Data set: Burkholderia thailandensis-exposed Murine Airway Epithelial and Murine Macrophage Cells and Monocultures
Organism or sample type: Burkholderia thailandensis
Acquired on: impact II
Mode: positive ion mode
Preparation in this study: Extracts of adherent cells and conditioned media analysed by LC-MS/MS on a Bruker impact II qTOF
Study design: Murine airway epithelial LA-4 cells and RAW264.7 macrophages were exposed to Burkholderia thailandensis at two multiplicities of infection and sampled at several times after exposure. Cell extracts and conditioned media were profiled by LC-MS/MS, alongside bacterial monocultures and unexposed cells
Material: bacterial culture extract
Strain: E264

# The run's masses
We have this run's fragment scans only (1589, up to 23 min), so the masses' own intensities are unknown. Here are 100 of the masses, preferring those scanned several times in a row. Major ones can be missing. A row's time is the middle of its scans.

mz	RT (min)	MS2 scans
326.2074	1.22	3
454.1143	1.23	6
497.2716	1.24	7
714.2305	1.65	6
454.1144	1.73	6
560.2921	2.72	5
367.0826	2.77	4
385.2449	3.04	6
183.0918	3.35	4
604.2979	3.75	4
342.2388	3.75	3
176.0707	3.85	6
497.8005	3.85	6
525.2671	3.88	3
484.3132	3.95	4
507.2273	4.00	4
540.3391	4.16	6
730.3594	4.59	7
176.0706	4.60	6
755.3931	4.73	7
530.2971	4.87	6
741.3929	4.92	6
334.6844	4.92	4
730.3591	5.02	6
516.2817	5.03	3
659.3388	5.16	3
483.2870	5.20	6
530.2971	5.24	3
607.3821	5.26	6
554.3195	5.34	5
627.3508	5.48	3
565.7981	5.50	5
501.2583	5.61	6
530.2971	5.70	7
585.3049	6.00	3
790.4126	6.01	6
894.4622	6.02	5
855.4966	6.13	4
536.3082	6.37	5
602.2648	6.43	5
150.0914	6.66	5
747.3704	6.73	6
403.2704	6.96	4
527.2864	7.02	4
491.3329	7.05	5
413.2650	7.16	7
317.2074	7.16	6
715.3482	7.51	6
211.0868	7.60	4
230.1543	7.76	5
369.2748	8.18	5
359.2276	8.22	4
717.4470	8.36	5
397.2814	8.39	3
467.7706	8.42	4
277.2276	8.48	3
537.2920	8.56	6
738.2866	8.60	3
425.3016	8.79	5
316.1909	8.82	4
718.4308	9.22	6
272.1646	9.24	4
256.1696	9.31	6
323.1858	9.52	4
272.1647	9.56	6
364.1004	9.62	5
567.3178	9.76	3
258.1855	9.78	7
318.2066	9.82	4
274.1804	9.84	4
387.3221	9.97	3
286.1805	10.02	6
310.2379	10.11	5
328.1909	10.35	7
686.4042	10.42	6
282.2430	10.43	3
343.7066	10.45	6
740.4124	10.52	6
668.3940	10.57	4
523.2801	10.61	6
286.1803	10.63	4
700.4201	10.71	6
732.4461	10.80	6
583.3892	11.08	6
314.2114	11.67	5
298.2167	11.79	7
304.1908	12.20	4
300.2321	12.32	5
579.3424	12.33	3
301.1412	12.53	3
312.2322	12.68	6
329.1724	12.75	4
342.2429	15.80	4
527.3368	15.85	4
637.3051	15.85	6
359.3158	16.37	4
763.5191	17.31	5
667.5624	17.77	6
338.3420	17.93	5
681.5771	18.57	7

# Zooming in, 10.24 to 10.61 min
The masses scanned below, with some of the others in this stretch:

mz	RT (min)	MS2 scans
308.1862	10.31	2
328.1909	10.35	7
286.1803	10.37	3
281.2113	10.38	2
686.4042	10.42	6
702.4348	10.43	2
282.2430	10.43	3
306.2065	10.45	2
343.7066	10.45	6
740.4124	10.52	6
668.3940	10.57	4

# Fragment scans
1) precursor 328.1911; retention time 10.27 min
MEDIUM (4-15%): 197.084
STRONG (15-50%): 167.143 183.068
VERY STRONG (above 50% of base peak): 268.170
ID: Ion formula C20H26NO3+; adduct and structure open. Estimated probability 0.99. Class: Quinolines and derivatives.
Peak formulas, by exact mass: 167.143 C11H19O+; 183.068 C12H9NO+•; 197.084 C13H11NO+•; 268.170 C18H22NO+ loss of C2H4O2

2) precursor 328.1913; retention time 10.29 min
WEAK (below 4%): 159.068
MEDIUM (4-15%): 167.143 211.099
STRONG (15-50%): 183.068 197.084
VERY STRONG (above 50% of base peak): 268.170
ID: Ion formula C20H26NO3+; adduct and structure open. Estimated probability 0.99. Class: Quinolines and derivatives.
Peak formulas, by exact mass: 167.143 C11H19O+; 183.068 C12H9NO+•; 197.084 C13H11NO+•; 268.170 C18H22NO+ loss of C2H4O2

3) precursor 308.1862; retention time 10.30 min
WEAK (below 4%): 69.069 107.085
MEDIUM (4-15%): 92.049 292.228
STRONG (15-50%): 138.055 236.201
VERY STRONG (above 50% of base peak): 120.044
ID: C17H26NO4+; most likely C17H25NO4 as [M+H]+. No structure assigned. Estimated probability 0.99. Class: Benzene and substituted derivatives.
Peak formulas, by exact mass: 92.049 C6H6N+; 120.044 C7H6NO+; 138.055 C7H8NO2+; 236.201 C15H26NO+ loss of C2O3
Ranked candidates for C17H25NO4 [M+H]+: O=C(CCCCCCCCCO)Nc1ccccc1C(=O)O (in silico) (15%); not listed (85%)

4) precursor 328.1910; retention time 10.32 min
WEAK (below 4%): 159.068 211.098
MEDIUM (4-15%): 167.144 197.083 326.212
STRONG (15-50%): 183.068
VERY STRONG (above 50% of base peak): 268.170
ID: Ion formula C20H26NO3+; adduct and structure open. Estimated probability 0.99. Class: Quinolines and derivatives.
Peak formulas, by exact mass: 167.144 C11H19O+; 183.068 C12H9NO+•; 197.083 C13H11NO+•; 268.170 C18H22NO+ loss of C2H4O2

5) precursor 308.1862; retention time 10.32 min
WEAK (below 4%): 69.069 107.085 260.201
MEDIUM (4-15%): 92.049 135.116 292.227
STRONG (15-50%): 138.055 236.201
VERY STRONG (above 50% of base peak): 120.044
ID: C17H26NO4+; most likely C17H25NO4 as [M+H]+. No structure assigned. Estimated probability 0.99. Class: Benzene and substituted derivatives.
Peak formulas, by exact mass: 92.049 C6H6N+; 120.044 C7H6NO+; 135.116 C10H15+; 138.055 C7H8NO2+; 236.201 C15H26NO+ loss of C2O3
Ranked candidates for C17H25NO4 [M+H]+: O=C(CCCCCCCCCO)Nc1ccccc1C(=O)O (in silico) (15%); not listed (85%)

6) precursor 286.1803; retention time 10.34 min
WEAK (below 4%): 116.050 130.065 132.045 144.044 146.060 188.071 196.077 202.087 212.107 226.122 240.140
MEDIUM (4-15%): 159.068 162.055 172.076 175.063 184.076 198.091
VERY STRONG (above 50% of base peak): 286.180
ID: C18H23NO2, [M+H]+: CCCCCC=CCc1c(C)c(O)c2ccccc2[n+]1[O-] or an isomer (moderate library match).
Peak formulas, by exact mass: 116.050 C8H6N+; 130.065 C9H8N+; 132.045 C8H6NO+; 144.044 C9H6NO+; 146.060 C9H8NO+; 159.068 C10H9NO+•; 162.055 C9H8NO2+; 172.076 C11H10NO+; 175.063 C10H9NO2+•; 184.076 C12H10NO+; 188.071 C11H10NO2+ loss of C7H14; 198.091 C13H12NO+ loss of C5H12O; 202.087 C12H12NO2+ loss of C6H12; 212.107 C14H14NO+ loss of C4H10O; 226.122 C15H16NO+ loss of C3H8O; 286.180 C18H24NO2+ precursor

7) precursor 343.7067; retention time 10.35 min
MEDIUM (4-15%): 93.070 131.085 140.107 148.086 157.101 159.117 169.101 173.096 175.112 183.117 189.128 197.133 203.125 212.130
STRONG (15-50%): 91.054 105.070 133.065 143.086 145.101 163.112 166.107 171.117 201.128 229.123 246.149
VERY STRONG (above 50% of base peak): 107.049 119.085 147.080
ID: Small ions: 143.086 C11H11+, 140.107 C8H14NO+, 131.085 C10H11+, 119.085 C9H11+, 107.049 C7H7O+, 105.070 C8H9+, 93.070 C7H9+, 91.054 C7H7+. No confident formula. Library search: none.

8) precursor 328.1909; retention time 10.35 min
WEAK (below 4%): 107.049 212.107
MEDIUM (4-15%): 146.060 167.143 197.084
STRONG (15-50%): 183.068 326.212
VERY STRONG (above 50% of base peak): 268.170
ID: Ion formula C20H26NO3+; adduct and structure open. Estimated probability 0.99. Class: Quinolines and derivatives.
Peak formulas, by exact mass: 146.060 C9H8NO+; 167.143 C11H19O+; 183.068 C12H9NO+•; 197.084 C13H11NO+•; 268.170 C18H22NO+ loss of C2H4O2

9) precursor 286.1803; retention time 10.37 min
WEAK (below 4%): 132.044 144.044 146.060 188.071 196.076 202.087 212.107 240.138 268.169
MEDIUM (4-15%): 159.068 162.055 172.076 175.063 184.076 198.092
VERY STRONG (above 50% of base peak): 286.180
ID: Level 3: C18H23NO2 | [M+H]+ | CCCCCC=CCc1c(C)c(O)c2ccccc2[n+]1[O-] or isomer.
Peak formulas, by exact mass: 132.044 C8H6NO+; 144.044 C9H6NO+; 146.060 C9H8NO+; 159.068 C10H9NO+•; 162.055 C9H8NO2+; 172.076 C11H10NO+; 175.063 C10H9NO2+•; 184.076 C12H10NO+; 188.071 C11H10NO2+ loss of C7H14; 198.092 C13H12NO+ loss of C5H12O; 202.087 C12H12NO2+ loss of C6H12; 212.107 C14H14NO+ loss of C4H10O; 240.138 C16H18NO+ loss of C2H6O; 268.169 C18H22NO+ loss of H2O; 286.180 C18H24NO2+ precursor

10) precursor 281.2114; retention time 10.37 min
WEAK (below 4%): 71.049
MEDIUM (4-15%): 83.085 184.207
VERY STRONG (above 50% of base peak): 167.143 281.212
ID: Ion formula probably C17H29O3+. Estimated probability 0.67.
Peak formulas, by exact mass: 83.085 C6H11+; 167.143 C11H19O+; 281.212 C17H29O3+ precursor

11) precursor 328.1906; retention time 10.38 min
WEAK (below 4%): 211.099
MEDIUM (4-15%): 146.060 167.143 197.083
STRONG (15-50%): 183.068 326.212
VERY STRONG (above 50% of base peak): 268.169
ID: Ion formula C20H26NO3+; adduct and structure open. Estimated probability 0.99. Class: Quinolines and derivatives.
Peak formulas, by exact mass: 146.060 C9H8NO+; 167.143 C11H19O+; 183.068 C12H9NO+•; 197.083 C13H11NO+•; 268.169 C18H22NO+ loss of C2H4O2

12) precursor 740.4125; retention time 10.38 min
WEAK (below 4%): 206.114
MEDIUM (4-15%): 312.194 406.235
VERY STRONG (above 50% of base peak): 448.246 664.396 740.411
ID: Ranked ion formulas (unconfirmed): C40H58N3O10+, score 0.11. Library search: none.

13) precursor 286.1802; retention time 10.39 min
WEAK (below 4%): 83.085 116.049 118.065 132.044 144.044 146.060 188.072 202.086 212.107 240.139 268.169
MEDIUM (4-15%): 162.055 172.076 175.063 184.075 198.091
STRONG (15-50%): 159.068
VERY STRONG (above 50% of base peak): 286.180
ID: Level 3: C18H23NO2 | [M+H]+ | CCCCCC=CCc1c(C)c(O)c2ccccc2[n+]1[O-] or isomer.
Peak formulas, by exact mass: 116.049 C8H6N+; 118.065 C8H8N+; 132.044 C8H6NO+; 144.044 C9H6NO+; 146.060 C9H8NO+; 159.068 C10H9NO+•; 162.055 C9H8NO2+; 172.076 C11H10NO+; 175.063 C10H9NO2+•; 184.075 C12H10NO+; 198.091 C13H12NO+ loss of C5H12O; 202.086 C12H12NO2+ loss of C6H12; 212.107 C14H14NO+ loss of C4H10O; 240.139 C16H18NO+ loss of C2H6O; 268.169 C18H22NO+ loss of H2O; 286.180 C18H24NO2+ precursor

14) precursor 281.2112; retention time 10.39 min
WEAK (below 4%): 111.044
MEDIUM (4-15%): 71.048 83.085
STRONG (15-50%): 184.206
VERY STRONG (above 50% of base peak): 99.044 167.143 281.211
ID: Ion formula C17H29O3+; adduct and structure open. Estimated probability 0.94.
Peak formulas, by exact mass: 71.048 C4H7O+; 83.085 C6H11+; 99.044 C5H7O2+; 167.143 C11H19O+; 281.211 C17H29O3+ precursor

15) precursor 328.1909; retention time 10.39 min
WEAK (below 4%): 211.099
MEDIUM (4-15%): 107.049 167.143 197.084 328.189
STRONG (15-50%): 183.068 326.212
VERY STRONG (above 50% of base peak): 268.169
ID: Ion formula C20H26NO3+; adduct and structure open. Estimated probability 0.99. Class: Quinolines and derivatives.
Peak formulas, by exact mass: 107.049 C7H7O+; 167.143 C11H19O+; 183.068 C12H9NO+•; 197.084 C13H11NO+•; 268.169 C18H22NO+ loss of C2H4O2; 328.189 C20H26NO3+ precursor

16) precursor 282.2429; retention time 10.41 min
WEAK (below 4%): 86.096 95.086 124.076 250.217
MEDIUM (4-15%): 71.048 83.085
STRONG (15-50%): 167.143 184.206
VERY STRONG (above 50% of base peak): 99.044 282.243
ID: Ion formula probably C17H32NO2+. Estimated probability 0.87.
Peak formulas, by exact mass: 71.048 C4H7O+; 83.085 C6H11+; 86.096 C5H12N+; 99.044 C5H7O2+; 167.143 C11H19O+; 184.206 C12H26N+ loss of C5H6O2; 282.243 C17H32NO2+ precursor

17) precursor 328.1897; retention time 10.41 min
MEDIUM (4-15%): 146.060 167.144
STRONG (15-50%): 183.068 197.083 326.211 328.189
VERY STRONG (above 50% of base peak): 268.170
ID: Ion formula C20H26NO3+; adduct and structure open. Estimated probability 0.99. Class: Quinolines and derivatives.
Peak formulas, by exact mass: 146.060 C9H8NO+; 167.144 C11H19O+; 183.068 C12H9NO+•; 197.083 C13H11NO+•; 268.170 C18H22NO+ loss of C2H4O2; 328.189 C20H26NO3+ precursor

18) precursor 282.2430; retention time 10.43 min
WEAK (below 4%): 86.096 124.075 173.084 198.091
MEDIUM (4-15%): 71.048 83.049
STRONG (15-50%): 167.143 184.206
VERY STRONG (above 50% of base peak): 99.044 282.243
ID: Ion formula probably C17H32NO2+. Estimated probability 0.87.
Peak formulas, by exact mass: 71.048 C4H7O+; 83.049 C5H7O+; 99.044 C5H7O2+; 167.143 C11H19O+; 184.206 C12H26N+ loss of C5H6O2; 282.243 C17H32NO2+ precursor

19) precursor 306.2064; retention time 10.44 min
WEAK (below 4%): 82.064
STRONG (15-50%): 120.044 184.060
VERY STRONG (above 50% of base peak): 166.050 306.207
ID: Ion formula probably C18H28NO3+. Estimated probability 0.76.
Peak formulas, by exact mass: 120.044 C7H6NO+; 166.050 C8H8NO3+; 306.207 C18H28NO3+ precursor

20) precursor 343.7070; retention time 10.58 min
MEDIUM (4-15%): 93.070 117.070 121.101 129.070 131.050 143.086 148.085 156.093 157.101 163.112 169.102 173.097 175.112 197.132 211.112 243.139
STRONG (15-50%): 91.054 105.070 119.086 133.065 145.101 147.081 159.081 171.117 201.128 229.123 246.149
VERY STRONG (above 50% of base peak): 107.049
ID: Small ions: 143.086 C11H11+, 129.070 C10H9+, 121.101 C9H13+, 119.086 C9H11+, 117.070 C9H9+, 107.049 C7H7O+, 105.070 C8H9+, 93.070 C7H9+, 91.054 C7H7+. No confident formula. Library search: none.

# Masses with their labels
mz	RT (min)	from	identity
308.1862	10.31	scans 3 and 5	probably C17H25NO4 [M+H]+
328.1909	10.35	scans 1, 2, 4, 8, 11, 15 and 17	C20H26NO3+
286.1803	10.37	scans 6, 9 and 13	tentatively CCCCCC=CCc1c(C)c(O)c2ccccc2[n+]1[O-] or an isomer, C18H23NO2 [M+H]+
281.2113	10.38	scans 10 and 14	tentatively C17H29O3+
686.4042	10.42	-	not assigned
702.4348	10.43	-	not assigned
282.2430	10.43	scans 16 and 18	tentatively C17H32NO2+
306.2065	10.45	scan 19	tentatively C18H28NO3+
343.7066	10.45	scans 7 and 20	not assigned
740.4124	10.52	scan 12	not assigned
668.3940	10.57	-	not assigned